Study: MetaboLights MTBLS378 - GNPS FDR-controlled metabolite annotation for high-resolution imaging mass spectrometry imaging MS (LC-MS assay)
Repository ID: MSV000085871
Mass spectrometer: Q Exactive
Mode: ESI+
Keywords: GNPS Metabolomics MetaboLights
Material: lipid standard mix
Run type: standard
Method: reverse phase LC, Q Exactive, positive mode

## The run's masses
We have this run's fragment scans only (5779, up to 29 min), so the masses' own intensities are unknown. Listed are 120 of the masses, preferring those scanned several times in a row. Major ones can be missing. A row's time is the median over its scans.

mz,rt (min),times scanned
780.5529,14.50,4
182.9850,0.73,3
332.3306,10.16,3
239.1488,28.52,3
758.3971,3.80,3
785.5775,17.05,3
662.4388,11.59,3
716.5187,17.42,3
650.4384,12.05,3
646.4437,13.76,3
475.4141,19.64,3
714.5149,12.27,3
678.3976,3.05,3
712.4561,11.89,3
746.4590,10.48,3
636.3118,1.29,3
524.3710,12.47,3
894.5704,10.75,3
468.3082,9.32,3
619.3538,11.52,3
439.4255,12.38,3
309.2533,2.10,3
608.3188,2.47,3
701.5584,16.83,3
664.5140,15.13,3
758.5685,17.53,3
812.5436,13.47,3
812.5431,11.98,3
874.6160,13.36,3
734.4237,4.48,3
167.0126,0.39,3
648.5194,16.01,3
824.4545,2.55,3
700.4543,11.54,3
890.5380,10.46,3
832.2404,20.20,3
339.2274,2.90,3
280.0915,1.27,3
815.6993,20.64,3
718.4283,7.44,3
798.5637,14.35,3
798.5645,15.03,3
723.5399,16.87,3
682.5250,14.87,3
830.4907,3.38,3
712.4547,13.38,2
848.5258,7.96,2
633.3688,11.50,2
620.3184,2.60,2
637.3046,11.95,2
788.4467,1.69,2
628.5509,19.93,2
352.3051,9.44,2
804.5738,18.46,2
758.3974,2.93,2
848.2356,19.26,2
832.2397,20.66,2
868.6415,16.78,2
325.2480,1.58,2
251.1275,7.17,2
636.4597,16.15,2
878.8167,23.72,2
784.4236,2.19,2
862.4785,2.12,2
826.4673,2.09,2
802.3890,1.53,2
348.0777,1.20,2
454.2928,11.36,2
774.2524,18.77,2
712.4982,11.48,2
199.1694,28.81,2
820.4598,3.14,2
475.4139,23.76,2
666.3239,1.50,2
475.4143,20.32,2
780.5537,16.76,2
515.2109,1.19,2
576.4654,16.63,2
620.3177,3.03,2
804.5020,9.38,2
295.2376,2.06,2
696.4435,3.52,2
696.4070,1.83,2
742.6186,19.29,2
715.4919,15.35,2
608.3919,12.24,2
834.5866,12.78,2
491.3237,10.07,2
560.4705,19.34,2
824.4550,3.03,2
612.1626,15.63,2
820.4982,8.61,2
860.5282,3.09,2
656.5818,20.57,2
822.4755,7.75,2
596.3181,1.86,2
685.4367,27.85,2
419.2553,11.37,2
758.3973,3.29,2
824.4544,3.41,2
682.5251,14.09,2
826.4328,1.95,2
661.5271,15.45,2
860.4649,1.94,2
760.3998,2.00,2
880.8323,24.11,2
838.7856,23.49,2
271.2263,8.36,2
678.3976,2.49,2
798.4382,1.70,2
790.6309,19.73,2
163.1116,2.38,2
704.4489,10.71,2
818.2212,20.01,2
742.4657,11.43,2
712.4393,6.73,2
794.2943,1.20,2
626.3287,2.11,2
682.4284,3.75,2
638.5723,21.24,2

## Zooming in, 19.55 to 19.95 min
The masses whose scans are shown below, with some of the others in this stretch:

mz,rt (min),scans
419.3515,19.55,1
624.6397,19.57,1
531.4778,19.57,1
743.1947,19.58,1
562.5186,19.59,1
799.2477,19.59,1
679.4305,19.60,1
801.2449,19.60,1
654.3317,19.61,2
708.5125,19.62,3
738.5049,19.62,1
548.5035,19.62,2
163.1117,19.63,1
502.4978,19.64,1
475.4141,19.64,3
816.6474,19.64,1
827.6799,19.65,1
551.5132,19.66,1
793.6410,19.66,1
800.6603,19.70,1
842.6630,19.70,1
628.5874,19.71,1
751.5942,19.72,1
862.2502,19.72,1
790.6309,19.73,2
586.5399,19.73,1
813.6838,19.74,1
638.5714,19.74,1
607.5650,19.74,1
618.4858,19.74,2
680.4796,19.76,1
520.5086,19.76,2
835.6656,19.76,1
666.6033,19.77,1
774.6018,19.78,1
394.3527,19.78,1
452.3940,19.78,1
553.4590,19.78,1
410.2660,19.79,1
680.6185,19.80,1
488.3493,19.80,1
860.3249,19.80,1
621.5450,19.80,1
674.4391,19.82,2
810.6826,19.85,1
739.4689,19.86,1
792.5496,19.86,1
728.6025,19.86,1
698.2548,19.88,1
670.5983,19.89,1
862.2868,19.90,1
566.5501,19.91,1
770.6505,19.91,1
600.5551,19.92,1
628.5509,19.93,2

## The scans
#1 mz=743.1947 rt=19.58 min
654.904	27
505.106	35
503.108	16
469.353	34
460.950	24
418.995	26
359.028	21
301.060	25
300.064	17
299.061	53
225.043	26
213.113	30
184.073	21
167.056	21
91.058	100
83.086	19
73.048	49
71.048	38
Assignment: Likely siloxane background ion. A better scan would help confirm this.

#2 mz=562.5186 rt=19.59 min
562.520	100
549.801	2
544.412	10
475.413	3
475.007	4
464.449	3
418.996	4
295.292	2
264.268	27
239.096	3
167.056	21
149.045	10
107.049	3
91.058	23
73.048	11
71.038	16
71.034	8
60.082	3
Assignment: The ion is C36H68NO3+. A better scan would help confirm this.

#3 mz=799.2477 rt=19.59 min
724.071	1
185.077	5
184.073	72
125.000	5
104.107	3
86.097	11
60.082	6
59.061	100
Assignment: Low-mass fragments fit 86.097 C5H12N+, 59.061 C2H7N2+. No confident formula. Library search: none.

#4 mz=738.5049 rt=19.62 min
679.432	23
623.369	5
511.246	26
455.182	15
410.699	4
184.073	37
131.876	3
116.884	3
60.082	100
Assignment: Low-mass fragments fit 60.082 C3H10N+. Tentative formulas, best first: C43H68N3O7+ 0.09. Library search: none.

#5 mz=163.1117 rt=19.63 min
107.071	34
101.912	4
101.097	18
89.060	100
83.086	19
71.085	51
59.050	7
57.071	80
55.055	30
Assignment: Ion formula probably C11H15O+. This spectrum alone may not be enough to confirm it.
Annotated peaks:
- m/z 55.055 C4H7+ (loss of C7H8O)
- m/z 57.071 C4H9+ (loss of C7H6O)
- m/z 59.050 C3H7O+ (loss of C8H8)
- m/z 71.085 C5H11+ (loss of C6H4O)
- m/z 83.086 C6H11+ (loss of C5H4O)

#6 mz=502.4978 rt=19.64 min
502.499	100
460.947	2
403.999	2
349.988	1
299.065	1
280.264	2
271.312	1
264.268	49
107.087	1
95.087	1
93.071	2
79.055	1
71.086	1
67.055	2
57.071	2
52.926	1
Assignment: The ion is C34H64NO+.

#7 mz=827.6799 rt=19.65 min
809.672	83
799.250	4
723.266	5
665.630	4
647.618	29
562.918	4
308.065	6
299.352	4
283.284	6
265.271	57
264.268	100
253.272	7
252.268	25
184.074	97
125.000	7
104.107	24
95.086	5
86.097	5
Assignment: Precursor loses H2O to 809.672, C6H12O6 to 647.618. Low-mass fragments fit 104.107 C5H14NO+, 86.097 C5H12N+. Often a marker: 104.107 (choline); isomers are possible. No confident formula. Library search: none.

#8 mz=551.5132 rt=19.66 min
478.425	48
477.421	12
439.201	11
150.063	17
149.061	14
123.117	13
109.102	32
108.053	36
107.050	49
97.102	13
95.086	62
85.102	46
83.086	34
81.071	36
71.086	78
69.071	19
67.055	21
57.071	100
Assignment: Low-mass fragments fit 123.117 C9H15+, 109.102 C8H13+, 107.050 C7H7O+, 97.102 C7H13+, 95.086 C7H11+, 85.102 C6H13+, 83.086 C6H11+, 81.071 C6H9+, 71.086 C5H11+, 69.071 C5H9+, 67.055 C5H7+. No confident formula. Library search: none.

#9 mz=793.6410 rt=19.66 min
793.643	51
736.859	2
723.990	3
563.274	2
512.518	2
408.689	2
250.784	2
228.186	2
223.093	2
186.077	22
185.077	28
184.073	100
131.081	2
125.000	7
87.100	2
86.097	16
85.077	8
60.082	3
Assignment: Likely formula C43H86NO8P ([M+NH4]+, ion C43H90N2O8P+). Class: Glycerophospholipids.
Annotated peaks:
- m/z 85.077 C4H9N2+
- m/z 86.097 C5H12N+
- m/z 793.643 precursor

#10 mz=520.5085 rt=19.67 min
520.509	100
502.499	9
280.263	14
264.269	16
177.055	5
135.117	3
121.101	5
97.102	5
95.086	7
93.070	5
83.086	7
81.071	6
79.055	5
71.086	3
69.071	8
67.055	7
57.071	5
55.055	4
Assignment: The ion is C34H66NO2+.
Annotated peaks:
- m/z 55.055 C4H7+
- m/z 57.071 C4H9+
- m/z 67.055 C5H7+
- m/z 69.071 C5H9+
- m/z 71.086 C5H11+
- m/z 79.055 C6H7+
- m/z 81.071 C6H9+
- m/z 83.086 C6H11+
- m/z 93.070 C7H9+
- m/z 95.086 C7H11+
- m/z 97.102 C7H13+
- m/z 121.101 C9H13+
- m/z 135.117 C10H15+
- m/z 502.499 C34H64NO+ (loss of H2O)
- m/z 520.509 precursor

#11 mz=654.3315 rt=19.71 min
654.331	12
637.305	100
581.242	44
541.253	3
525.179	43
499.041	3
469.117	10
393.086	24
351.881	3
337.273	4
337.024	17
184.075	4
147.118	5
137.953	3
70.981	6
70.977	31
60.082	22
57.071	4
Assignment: Ion formula probably C33H54NO8P2+. This spectrum alone may not be enough to confirm it.

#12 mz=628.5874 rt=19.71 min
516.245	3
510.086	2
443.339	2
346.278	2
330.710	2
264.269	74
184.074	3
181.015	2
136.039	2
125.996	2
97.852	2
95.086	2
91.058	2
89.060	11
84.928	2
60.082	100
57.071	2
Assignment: Ion formula probably C38H78NO5+.

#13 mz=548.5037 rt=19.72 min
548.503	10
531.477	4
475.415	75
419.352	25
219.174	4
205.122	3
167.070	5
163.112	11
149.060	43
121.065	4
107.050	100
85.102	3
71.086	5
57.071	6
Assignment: Likely Irganox 1076, CCCCCCCCCCCCCCCCCCOC(=O)CCc1cc(C(C)(C)C)c(O)c(C(C)(C)C)c1 or a close isomer (C35H62O3, [M+NH4]+). Class: Fatty Acyls.
Annotated peaks:
- m/z 57.071 C4H9+
- m/z 71.086 C5H11+
- m/z 107.050 C7H7O+
- m/z 149.060 C9H9O2+
- m/z 163.112 C11H15O+
- m/z 167.070 C9H11O3+
- m/z 475.415 C31H55O3+ (loss of C4H11N)
- m/z 548.503 precursor

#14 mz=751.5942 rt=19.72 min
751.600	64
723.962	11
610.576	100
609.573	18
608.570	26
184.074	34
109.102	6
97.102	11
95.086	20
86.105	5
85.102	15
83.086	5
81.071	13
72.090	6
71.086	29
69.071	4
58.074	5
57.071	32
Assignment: Ion formula probably C40H84N2O8P+. Class: Glycerophospholipids.
Annotated peaks:
- m/z 57.071 C4H9+
- m/z 71.086 C5H11+
- m/z 81.071 C6H9+
- m/z 83.086 C6H11+
- m/z 85.102 C6H13+
- m/z 95.086 C7H11+
- m/z 97.102 C7H13+
- m/z 109.102 C8H13+
- m/z 751.600 precursor

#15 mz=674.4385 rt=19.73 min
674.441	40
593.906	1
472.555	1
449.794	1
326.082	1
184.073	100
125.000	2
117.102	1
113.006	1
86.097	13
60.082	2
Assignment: Ion formula probably C35H65NO9P+. Class: Glycerophospholipids.
Annotated peaks:
- m/z 86.097 C5H12N+
- m/z 674.441 precursor

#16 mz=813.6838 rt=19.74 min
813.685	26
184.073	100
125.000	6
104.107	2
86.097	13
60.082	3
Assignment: Lipid: SM 42:2;O2 (C47H93N2O6P, [M+H]+).
Annotated peaks:
- m/z 86.097 C5H12N+
- m/z 813.685 precursor

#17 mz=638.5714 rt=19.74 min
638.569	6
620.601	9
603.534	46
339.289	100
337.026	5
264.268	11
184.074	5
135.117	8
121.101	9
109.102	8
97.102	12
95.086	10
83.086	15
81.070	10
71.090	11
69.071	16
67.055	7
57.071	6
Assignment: Level 3: DG 18:1_18:1 | C39H72O5 | [M+NH4]+.
Annotated peaks:
- m/z 57.071 C4H9+
- m/z 67.055 C5H7+
- m/z 69.071 C5H9+
- m/z 81.070 C6H9+
- m/z 83.086 C6H11+
- m/z 95.086 C7H11+
- m/z 97.102 C7H13+
- m/z 109.102 C8H13+
- m/z 121.101 C9H13+
- m/z 135.117 C10H15+
- m/z 339.289 C21H39O3+
- m/z 638.569 precursor

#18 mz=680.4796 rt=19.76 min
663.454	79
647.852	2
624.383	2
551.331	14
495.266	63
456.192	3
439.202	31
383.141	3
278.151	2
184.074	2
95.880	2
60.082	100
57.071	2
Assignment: Ion formula probably C42H67NO4P+.
Annotated peaks:
- m/z 495.266 C30H40O4P+ (loss of C12H27N)
- m/z 551.331 C34H48O4P+ (loss of C8H19N)
- m/z 663.454 C42H64O4P+ (loss of NH3)

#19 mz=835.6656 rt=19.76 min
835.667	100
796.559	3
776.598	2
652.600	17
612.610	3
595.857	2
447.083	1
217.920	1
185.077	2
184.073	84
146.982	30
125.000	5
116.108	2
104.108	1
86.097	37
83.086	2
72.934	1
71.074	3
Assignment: Elutes with scan 16, and together they fit one molecule, C47H93N2O6P, as [M+H]+ there and [M+Na]+ here. The ion is then C47H93N2NaO6P+.
Annotated peaks:
- m/z 86.097 C5H12N+
- m/z 835.667 precursor

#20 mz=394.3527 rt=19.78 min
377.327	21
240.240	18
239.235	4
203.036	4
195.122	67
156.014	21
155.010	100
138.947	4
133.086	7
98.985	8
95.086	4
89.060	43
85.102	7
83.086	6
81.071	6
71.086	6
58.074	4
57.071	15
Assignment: Low-mass fragments fit 133.086 C6H13O3+, 89.060 C4H9O2+, 85.102 C6H13+, 83.086 C6H11+, 81.071 C6H9+, 71.086 C5H11+. Often a marker: 89.060 (polyethylene glycol unit); isomers are possible. No confident formula. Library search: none.

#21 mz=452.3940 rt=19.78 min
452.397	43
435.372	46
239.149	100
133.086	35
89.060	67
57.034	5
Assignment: Tentatively CCCCCCCCCCCCCCOCCOCCOCCOCCOCCO or a related isomer (C24H50O6, [M+NH4]+). Class: Organooxygen compounds.
Annotated peaks:
- m/z 57.034 C3H5O+
- m/z 239.149 C10H23O6+
- m/z 452.397 precursor
Ranked candidates for C24H50O6 [M+NH4]+:
- CCCCCCCCCCCCCCOCCOCCOCCOCCOCCO: 0.25
- CCCCCCCCCCCCC(C)OCCOCCOCCOCCOCCO (in silico): 0.05
- something else: 0.70

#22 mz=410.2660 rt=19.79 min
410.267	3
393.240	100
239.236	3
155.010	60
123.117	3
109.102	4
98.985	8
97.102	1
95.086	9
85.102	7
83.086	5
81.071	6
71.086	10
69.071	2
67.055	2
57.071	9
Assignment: The ion is C19H41NO6P+.

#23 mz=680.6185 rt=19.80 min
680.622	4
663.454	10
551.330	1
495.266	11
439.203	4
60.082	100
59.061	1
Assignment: Low-mass fragments fit 60.082 C3H10N+. Tentative formulas, best first: C42H82NO5+ 0.54. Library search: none.

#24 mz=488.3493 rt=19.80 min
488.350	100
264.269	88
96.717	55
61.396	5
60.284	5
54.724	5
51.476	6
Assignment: Probably CerP 26:1;O2, C26H52NO6P, as [M+H-H2O]+. A better scan would help confirm this.
Annotated peaks:
- m/z 264.269 C18H34N+
- m/z 488.350 precursor

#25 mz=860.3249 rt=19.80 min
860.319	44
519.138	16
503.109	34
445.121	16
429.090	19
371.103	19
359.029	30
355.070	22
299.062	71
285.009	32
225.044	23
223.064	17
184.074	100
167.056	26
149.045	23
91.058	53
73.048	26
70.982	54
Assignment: Likely siloxane background ion. A better scan would help confirm this.

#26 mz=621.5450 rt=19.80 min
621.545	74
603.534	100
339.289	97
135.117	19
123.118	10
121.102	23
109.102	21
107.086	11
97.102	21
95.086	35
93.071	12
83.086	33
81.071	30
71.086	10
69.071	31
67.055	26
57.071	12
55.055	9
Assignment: Appears at about the same time as scan 17, and together they fit one molecule, C39H72O5, as [M+NH4]+ there and [M+H]+ here. That would make the ion C39H73O5+.
Annotated peaks:
- m/z 55.055 C4H7+
- m/z 57.071 C4H9+
- m/z 67.055 C5H7+
- m/z 69.071 C5H9+
- m/z 71.086 C5H11+
- m/z 81.071 C6H9+
- m/z 83.086 C6H11+
- m/z 93.071 C7H9+
- m/z 95.086 C7H11+
- m/z 97.102 C7H13+
- m/z 107.086 C8H11+
- m/z 109.102 C8H13+
- m/z 121.102 C9H13+
- m/z 123.118 C9H15+
- m/z 135.117 C10H15+
- m/z 621.545 precursor

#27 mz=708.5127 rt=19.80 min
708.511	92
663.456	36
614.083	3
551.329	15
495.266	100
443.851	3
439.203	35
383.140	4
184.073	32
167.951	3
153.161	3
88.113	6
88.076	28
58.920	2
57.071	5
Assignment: Precursor loses C2H7N to 663.456. Low-mass fragments fit 88.113 C5H14N+, 88.076 C4H10NO+. No confident formula. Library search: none.

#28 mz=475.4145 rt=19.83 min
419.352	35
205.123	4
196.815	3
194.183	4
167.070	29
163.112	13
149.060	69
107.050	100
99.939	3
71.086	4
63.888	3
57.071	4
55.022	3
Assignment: Tentatively octadecyl 3-(3-tert-butyl-4-hydroxyphenyl)propanoate, CCCCCCCCCCCCCCCCCCOC(=O)CCc1ccc(O)c(C(C)(C)C)c1 or a related isomer (C31H54O3, [M+H]+). Class: Fatty Acyls.
Annotated peaks:
- m/z 57.071 C4H9+
- m/z 107.050 C7H7O+
- m/z 149.060 C9H9O2+
- m/z 163.112 C11H15O+
- m/z 167.070 C9H11O3+
Ranked candidates for C31H54O3 [M+H]+:
- octadecyl 3-(3-tert-butyl-4-hydroxyphenyl)propanoate, CCCCCCCCCCCCCCCCCCOC(=O)CCc1ccc(O)c(C(C)(C)C)c1: 0.35
- tetradecyl 3-(3,5-ditert-butyl-4-hydroxyphenyl)propanoate, CCCCCCCCCCCCCCOC(=O)CCc1cc(C(C)(C)C)c(O)c(C(C)(C)C)c1: 0.06
- octadecan-2-yl 3-(3-tert-butyl-4-hydroxyphenyl)propanoate, CCCCCCCCCCCCCCCCC(C)OC(=O)CCc1ccc(O)c(C(C)(C)C)c1: 0.04
- octadecyl 3-(2-tert-butyl-4-hydroxyphenyl)propanoate, CCCCCCCCCCCCCCCCCCOC(=O)CCc1ccc(O)cc1C(C)(C)C: 0.04
- something else: 0.51

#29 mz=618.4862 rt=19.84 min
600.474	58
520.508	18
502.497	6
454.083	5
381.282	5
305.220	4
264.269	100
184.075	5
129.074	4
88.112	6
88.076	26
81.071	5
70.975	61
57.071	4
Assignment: Low-mass fragments fit 88.112 C5H14N+, 88.076 C4H10NO+. No confident formula. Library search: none.

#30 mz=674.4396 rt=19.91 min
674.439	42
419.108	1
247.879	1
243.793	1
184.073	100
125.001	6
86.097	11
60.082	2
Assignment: Ion formula probably C35H65NO9P+. Class: Glycerophospholipids.
Annotated peaks:
- m/z 86.097 C5H12N+
- m/z 674.439 precursor

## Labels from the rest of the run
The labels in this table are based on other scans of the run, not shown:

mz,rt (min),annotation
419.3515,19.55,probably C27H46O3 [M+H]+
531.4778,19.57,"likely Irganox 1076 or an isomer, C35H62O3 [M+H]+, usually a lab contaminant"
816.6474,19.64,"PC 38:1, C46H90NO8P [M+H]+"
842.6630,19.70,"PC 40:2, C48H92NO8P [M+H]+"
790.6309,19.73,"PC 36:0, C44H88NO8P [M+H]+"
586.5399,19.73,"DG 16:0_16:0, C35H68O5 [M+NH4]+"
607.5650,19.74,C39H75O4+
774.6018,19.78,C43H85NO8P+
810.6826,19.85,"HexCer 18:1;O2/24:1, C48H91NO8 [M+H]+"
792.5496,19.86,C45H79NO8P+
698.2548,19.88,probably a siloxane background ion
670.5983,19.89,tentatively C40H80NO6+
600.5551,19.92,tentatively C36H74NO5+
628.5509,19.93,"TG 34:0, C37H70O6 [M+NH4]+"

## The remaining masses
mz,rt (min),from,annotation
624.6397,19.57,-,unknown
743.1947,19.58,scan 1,probably a siloxane background ion
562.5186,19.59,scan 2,probably C36H68NO3+
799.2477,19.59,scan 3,unknown
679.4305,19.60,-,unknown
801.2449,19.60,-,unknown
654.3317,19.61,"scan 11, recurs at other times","tentatively C33H54NO8P2+ (perhaps background, or a peak's tail)"
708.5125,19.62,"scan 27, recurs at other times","unknown (perhaps background, or a peak's tail)"
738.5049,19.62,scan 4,unknown
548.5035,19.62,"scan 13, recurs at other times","likely Irganox 1076 or an isomer, C35H62O3 [M+NH4]+, usually a lab contaminant (perhaps background, or a peak's tail)"
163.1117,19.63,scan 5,tentatively C11H15O+
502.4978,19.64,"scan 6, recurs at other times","probably C34H64NO+ (perhaps background, or a peak's tail)"
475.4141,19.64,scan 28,"tentatively octadecyl 3-(3-tert-butyl-4-hydroxyphenyl)propanoate or an isomer, C31H54O3 [M+H]+, usually a lab contaminant"
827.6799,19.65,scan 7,unknown
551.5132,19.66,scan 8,unknown
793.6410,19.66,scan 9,probably C43H86NO8P [M+NH4]+
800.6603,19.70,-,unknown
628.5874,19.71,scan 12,tentatively C38H78NO5+
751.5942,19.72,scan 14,tentatively C40H84N2O8P+
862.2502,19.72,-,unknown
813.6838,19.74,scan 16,"SM 42:2;O2, C47H93N2O6P [M+H]+"
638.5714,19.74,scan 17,"DG 18:1_18:1, C39H72O5 [M+NH4]+"
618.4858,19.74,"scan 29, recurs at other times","unknown (perhaps background, or a peak's tail)"
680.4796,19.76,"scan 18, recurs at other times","tentatively C42H67NO4P+ (perhaps background, or a peak's tail)"
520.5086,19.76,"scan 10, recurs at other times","C34H66NO2+ (perhaps background, or a peak's tail)"
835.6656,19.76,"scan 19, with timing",probably [M+Na]+ of the molecule that gives 813.6838 (SM 42:2;O2)
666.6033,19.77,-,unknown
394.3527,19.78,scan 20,unknown
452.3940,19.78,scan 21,"tentatively CCCCCCCCCCCCCCOCCOCCOCCOCCOCCO or an isomer, C24H50O6 [M+NH4]+, usually a lab contaminant"
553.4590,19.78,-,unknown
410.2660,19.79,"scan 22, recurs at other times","probably C19H41NO6P+ (perhaps background, or a peak's tail)"
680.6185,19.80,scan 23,unknown
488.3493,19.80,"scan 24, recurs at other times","likely CerP 26:1;O2, C26H52NO6P [M+H-H2O]+, often an added standard (perhaps background, or a peak's tail)"
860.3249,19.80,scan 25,probably a siloxane background ion
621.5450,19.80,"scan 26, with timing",probably [M+H]+ of the molecule that gives 638.5714 (DG 18:1_18:1)
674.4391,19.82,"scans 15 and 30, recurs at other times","tentatively C35H65NO9P+ (perhaps background, or a peak's tail)"
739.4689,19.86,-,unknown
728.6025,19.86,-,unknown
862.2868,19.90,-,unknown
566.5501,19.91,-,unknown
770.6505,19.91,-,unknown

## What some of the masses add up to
- At 19.74 min, 2 masses probably come from one molecule, SM 42:2;O2 (C47H93N2O6P): 813.6838 [M+H]+ and 835.6656 [M+Na]+.
- At 19.74 min, 2 masses probably come from one molecule, DG 18:1_18:1 (C39H72O5): 638.5714 [M+NH4]+ and 621.5450 [M+H]+.